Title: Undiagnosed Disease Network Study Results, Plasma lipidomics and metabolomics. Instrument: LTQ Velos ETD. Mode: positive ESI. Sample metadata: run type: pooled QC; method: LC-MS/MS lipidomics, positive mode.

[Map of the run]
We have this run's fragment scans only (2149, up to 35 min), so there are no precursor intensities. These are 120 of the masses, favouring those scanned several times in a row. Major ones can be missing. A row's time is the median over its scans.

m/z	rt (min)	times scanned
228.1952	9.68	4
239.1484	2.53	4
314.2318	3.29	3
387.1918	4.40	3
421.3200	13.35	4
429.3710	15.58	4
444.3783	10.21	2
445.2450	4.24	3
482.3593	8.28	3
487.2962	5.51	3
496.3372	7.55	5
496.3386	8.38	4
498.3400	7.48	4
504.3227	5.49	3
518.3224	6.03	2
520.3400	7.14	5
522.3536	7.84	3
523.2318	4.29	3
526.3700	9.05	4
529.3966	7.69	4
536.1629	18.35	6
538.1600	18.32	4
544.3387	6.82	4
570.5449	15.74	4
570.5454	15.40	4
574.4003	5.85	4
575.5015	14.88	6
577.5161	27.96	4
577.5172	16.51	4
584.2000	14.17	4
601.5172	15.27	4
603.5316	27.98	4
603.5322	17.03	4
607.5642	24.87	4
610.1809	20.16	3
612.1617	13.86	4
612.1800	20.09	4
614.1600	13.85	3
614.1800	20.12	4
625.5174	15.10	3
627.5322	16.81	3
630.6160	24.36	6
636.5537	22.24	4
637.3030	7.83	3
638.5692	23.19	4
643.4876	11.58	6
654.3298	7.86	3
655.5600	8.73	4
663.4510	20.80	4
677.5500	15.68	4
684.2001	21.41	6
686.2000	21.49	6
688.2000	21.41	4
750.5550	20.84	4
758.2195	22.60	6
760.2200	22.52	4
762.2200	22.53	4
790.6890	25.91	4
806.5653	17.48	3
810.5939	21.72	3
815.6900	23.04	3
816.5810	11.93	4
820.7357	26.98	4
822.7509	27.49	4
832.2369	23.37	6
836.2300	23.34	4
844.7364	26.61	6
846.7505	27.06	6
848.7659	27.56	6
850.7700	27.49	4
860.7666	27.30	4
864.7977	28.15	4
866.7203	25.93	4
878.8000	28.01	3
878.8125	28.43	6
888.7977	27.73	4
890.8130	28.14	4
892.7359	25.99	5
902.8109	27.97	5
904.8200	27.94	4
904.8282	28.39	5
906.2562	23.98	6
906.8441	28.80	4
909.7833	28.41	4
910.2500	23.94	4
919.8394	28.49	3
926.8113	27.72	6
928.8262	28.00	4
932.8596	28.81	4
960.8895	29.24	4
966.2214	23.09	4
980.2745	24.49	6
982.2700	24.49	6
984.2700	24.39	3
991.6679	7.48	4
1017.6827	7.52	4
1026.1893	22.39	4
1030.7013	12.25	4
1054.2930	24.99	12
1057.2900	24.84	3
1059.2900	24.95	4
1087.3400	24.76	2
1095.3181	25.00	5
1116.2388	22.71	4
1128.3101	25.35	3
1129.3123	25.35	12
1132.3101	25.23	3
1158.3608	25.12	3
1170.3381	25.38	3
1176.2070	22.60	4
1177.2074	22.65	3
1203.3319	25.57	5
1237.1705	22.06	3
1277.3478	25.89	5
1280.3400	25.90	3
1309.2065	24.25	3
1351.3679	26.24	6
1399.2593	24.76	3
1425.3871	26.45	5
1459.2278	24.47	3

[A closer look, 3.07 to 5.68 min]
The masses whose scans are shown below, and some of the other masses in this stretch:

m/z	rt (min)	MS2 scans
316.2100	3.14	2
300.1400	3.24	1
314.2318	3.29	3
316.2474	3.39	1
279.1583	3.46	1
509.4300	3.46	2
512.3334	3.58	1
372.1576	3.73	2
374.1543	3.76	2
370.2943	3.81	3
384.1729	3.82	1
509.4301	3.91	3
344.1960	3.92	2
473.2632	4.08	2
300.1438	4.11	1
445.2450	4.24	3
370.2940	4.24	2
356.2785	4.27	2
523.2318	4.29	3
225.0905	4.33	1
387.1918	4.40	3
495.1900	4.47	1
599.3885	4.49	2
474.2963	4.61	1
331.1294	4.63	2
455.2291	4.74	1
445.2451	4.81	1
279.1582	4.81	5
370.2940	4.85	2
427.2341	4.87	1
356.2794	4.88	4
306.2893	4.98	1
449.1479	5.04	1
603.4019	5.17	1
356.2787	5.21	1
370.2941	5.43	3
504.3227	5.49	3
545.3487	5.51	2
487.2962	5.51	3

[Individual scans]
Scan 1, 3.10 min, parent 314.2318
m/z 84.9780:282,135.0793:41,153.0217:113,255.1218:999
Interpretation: Best ion formula, uncertain: C17H32NO4+. A better scan would help confirm this. Much of the strong signal is not assigned to this ion.

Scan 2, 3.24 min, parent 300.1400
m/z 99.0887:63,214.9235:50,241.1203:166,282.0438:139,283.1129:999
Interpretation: Mass differences fit NH3 to 283.1129. Formula candidates: C18H22NOS+, score 0.21.

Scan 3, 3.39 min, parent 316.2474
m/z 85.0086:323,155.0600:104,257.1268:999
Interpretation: Best ion formula, uncertain: C17H34NO4+. Much of the strong signal is not assigned to this ion.

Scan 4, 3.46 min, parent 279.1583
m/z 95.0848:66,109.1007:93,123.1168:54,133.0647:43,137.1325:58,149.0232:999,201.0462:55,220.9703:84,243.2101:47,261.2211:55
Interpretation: [M+H]+ of C16H22O4; a weak lead is Dibutyl phthalate, CCCCOC(=O)c1ccccc1C(=O)OCCCC or something close to it.
Peaks:
95.0848 C7H11+
109.1007 C8H13+
123.1168 C9H15+
133.0647 C9H9O+
137.1325 C10H17+
149.0232 C8H5O3+

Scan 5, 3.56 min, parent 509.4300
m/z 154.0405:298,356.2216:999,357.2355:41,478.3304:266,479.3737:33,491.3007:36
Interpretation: Best ion formula, uncertain: C30H57N2O4+. A better scan would help confirm this.

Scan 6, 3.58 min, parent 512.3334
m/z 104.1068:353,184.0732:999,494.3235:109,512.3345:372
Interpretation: Tentatively the lipid LPC 16:0;O (C24H50NO8P, [M+H]+).
Peaks:
104.1068 C5H14NO+
184.0732 C5H15NO4P+
494.3235 C24H49NO7P+
512.3345 C24H51NO8P+ (precursor)

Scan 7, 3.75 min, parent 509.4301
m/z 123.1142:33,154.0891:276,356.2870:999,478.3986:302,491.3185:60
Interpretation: Best ion formula, uncertain: C30H57N2O4+. A better scan would help confirm this.

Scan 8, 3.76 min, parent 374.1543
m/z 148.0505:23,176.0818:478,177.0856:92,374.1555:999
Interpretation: [M+H]+ of C19H22ClN5O, probably Trazodone, O=c1n(CCCN2CCN(c3cccc(Cl)c3)CC2)nc2ccccn12. Likely class: Diazinanes. What was isolated is the M+2 isotope of that ion.

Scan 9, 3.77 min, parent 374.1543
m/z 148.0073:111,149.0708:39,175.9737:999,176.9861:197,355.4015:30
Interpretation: Best ion formula, uncertain: C19H23ClN5O+. What was isolated is the M+2 isotope of that ion.

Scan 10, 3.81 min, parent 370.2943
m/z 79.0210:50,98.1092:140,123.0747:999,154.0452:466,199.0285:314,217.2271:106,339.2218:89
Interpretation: Best ion formula, uncertain: C21H40NO4+. A better scan would help confirm this. Much of the strong signal is not assigned to this ion.

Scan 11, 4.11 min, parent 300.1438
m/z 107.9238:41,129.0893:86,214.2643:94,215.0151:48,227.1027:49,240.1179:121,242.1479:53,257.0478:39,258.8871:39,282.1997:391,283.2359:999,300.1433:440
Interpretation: Best ion formula, uncertain: C14H22NO6+. A better scan would help confirm this. Much of the strong signal is not assigned to this ion.

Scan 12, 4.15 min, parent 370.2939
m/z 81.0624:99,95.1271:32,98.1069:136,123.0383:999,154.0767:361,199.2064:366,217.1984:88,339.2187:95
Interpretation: Best ion formula, uncertain: C21H40NO4+. A better scan would help confirm this.

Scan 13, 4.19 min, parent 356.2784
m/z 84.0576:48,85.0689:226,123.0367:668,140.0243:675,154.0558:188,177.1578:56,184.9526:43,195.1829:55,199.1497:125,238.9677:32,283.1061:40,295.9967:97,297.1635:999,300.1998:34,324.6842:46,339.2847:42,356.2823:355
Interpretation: Best ion formula, uncertain: C20H38NO4+. A better scan would help confirm this. Much of the strong signal is not assigned to this ion.

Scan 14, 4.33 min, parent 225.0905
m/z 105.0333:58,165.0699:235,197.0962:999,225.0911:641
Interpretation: [M+H-H2O]+ of C15H14O3; best candidate, uncertain: methyl 2-hydroxy-2,2-diphenylacetate, COC(=O)C(O)(c1ccccc1)c1ccccc1.
Peaks:
105.0333 C7H5O+
165.0699 C13H9+
197.0962 C14H13O+
225.0911 C15H13O2+ (precursor)
Structure candidates for C15H14O3 [M+H-H2O]+, most likely first:
methyl 2-hydroxy-2,2-diphenylacetate, COC(=O)C(O)(c1ccccc1)c1ccccc1 69%
not listed 31%

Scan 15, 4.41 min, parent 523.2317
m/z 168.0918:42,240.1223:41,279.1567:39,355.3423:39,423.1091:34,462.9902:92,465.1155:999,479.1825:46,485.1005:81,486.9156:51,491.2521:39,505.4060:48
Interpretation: Best ion formula, uncertain: C28H36NaO8+. A better scan would help confirm this. Much of the strong signal is not assigned to this ion.

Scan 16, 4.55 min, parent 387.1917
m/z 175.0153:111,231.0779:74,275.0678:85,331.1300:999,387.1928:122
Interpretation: Mass differences fit C4H8 to 331.1300. Formula candidates: C19H32O6P+, score 0.42. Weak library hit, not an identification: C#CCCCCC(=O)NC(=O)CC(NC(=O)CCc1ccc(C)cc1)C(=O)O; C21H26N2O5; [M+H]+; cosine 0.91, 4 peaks.

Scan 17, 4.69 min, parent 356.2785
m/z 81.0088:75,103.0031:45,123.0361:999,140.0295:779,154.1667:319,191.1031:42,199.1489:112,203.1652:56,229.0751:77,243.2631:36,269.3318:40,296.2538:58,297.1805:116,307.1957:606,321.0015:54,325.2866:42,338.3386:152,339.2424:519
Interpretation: Best ion formula, uncertain: C20H38NO4+. A better scan would help confirm this. Much of the strong signal is not assigned to this ion.

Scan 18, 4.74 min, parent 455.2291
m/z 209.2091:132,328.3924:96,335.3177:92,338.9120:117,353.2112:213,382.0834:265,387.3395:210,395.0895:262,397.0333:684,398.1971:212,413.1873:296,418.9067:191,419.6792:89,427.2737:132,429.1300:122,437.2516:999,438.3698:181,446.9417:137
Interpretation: Best ion formula, uncertain: C25H27N8O+. A better scan would help confirm this. Much of the strong signal is not assigned to this ion.

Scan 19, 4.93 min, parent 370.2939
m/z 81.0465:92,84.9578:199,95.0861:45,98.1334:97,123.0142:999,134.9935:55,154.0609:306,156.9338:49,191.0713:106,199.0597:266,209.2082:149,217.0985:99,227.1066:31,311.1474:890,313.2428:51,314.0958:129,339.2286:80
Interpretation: Composition C21H40NO4+; not identified further. A better scan would help confirm this. Much of the strong signal is not assigned to this ion.

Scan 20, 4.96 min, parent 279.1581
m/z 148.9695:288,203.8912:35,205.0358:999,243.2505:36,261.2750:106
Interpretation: Composition C16H23O4+; not identified further. A better scan would help confirm this. Much of the strong signal is not assigned to this ion.

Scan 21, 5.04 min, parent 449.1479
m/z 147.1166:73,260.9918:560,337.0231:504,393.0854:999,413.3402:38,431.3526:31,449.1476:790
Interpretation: Mass differences fit C4H8 to 393.0854. Small ions: 147.1166 C11H15+.

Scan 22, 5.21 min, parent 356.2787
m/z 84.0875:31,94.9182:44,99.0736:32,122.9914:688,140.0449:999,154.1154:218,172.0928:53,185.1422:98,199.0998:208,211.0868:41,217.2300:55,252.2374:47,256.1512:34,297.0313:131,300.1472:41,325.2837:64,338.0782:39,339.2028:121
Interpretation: Best ion formula, uncertain: C20H38NO4+. A better scan would help confirm this. Much of the strong signal is not assigned to this ion.

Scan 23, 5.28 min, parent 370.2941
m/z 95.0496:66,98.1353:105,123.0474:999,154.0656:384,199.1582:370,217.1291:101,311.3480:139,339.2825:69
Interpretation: Best ion formula, uncertain: C21H40NO4+.

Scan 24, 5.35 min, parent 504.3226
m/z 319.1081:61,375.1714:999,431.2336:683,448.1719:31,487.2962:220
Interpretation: Best ion formula, uncertain: C29H47NO4P+.
Peaks:
319.1081 C17H20O4P+
375.1714 C21H28O4P+
431.2336 C25H36O4P+
487.2962 C29H44O4P+
Structure candidates for C29H43O4P [M+NH4]+, most likely first:
CC(C)(C)c1cc2c(c(C(C)(C)C)c1)OP(=O)(O)Oc1c(cc(C(C)(C)C)cc1C(C)(C)C)C2 47%
not listed 53%

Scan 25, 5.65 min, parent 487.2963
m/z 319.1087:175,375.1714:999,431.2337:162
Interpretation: [M+H]+ of C29H43O4P; best candidate, uncertain: CC(C)(C)c1cc2c(c(C(C)(C)C)c1)OP(=O)(O)Oc1c(cc(C(C)(C)C)cc1C(C)(C)C)C2. Likely class: Organic phosphoric acids and derivatives.
Peaks:
319.1087 C17H20O4P+
375.1714 C21H28O4P+
431.2337 C25H36O4P+
Structure candidates for C29H43O4P [M+H]+, most likely first:
CC(C)(C)c1cc2c(c(C(C)(C)C)c1)OP(=O)(O)Oc1c(cc(C(C)(C)C)cc1C(C)(C)C)C2 53%
CC(C)(C)c1ccc2c(C(C)(C)C)c1Cc1c(C(C)(C)C)ccc(c1C(C)(C)C)OP(=O)(O)O2 4%
COP1(=O)Oc2c(cc(C(C)(C)C)cc2C(C)(C)C)-c2cc(C(C)(C)C)cc(C(C)(C)C)c2O1 4%
CC(C)(C)c1cc2c(c(C(C)(C)C)c1)Cc1c(cc(C(C)(C)C)cc1C(C)(C)C)OP(=O)(O)O2 4%
not listed 35%

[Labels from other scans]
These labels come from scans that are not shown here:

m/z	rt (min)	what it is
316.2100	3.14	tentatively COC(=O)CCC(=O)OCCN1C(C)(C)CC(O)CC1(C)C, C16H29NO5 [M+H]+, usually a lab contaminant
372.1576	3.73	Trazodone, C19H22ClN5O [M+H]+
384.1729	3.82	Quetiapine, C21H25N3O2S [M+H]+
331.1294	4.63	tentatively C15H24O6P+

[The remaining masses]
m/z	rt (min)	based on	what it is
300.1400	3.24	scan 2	unlabelled
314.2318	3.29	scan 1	tentatively C17H32NO4+ (the spectrum may be mixed)
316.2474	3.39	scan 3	tentatively C17H34NO4+ (the spectrum may be mixed)
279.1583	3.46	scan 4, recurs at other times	tentatively Dibutyl phthalate or an isomer, C16H22O4 [M+H]+, usually a lab contaminant (perhaps background, or a peak's tail)
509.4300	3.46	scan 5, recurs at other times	tentatively C30H57N2O4+ (perhaps background, or a peak's tail)
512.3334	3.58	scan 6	tentatively LPC 16:0;O, C24H50NO8P [M+H]+
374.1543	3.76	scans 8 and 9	perhaps an isotope peak of C19H23ClN5O+
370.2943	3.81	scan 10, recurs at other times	tentatively C21H40NO4+ (the spectrum may be mixed) (perhaps background, or a peak's tail)
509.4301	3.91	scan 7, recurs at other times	tentatively C30H57N2O4+ (perhaps background, or a peak's tail)
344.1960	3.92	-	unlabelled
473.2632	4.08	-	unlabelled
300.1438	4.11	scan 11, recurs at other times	tentatively C14H22NO6+ (the spectrum may be mixed) (perhaps background, or a peak's tail)
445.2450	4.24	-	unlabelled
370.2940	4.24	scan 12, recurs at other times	tentatively C21H40NO4+ (perhaps background, or a peak's tail)
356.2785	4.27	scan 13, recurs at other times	tentatively C20H38NO4+ (the spectrum may be mixed) (perhaps background, or a peak's tail)
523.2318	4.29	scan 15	tentatively C28H36NaO8+ (the spectrum may be mixed)
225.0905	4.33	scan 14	tentatively methyl 2-hydroxy-2,2-diphenylacetate, C15H14O3 [M+H-H2O]+
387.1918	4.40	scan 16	unlabelled
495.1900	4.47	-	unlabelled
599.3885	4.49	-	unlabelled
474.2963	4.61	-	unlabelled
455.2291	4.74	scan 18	tentatively C25H27N8O+ (the spectrum may be mixed)
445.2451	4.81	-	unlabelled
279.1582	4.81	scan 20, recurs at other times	probably C16H23O4+ (the spectrum may be mixed) (perhaps background, or a peak's tail)
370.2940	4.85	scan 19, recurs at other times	probably C21H40NO4+ (the spectrum may be mixed) (perhaps background, or a peak's tail)
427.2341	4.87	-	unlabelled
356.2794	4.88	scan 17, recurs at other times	tentatively C20H38NO4+ (the spectrum may be mixed) (perhaps background, or a peak's tail)
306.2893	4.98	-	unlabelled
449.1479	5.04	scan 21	unlabelled
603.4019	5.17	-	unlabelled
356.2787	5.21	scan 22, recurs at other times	tentatively C20H38NO4+ (the spectrum may be mixed) (perhaps background, or a peak's tail)
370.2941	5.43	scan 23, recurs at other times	tentatively C21H40NO4+ (perhaps background, or a peak's tail)
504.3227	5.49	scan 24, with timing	probably [M+NH4]+ of the molecule that gives 487.2962 (C29H43O4P), usually a lab contaminant
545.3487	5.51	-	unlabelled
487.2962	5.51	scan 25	tentatively CC(C)(C)c1cc2c(c(C(C)(C)C)c1)OP(=O)(O)Oc1c(cc(C(C)(C)C)cc1C(C)(C)C)C2, C29H43O4P [M+H]+, usually a lab contaminant

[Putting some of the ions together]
- At 5.51 min, 2 masses probably come from one molecule, tentatively CC(C)(C)c1cc2c(c(C(C)(C)C)c1)OP(=O)(O)Oc1c(cc(C(C)(C)C)cc1C(C)(C)C)C2 (C29H43O4P), usually a lab contaminant: 487.2962 [M+H]+ and 504.3227 [M+NH4]+.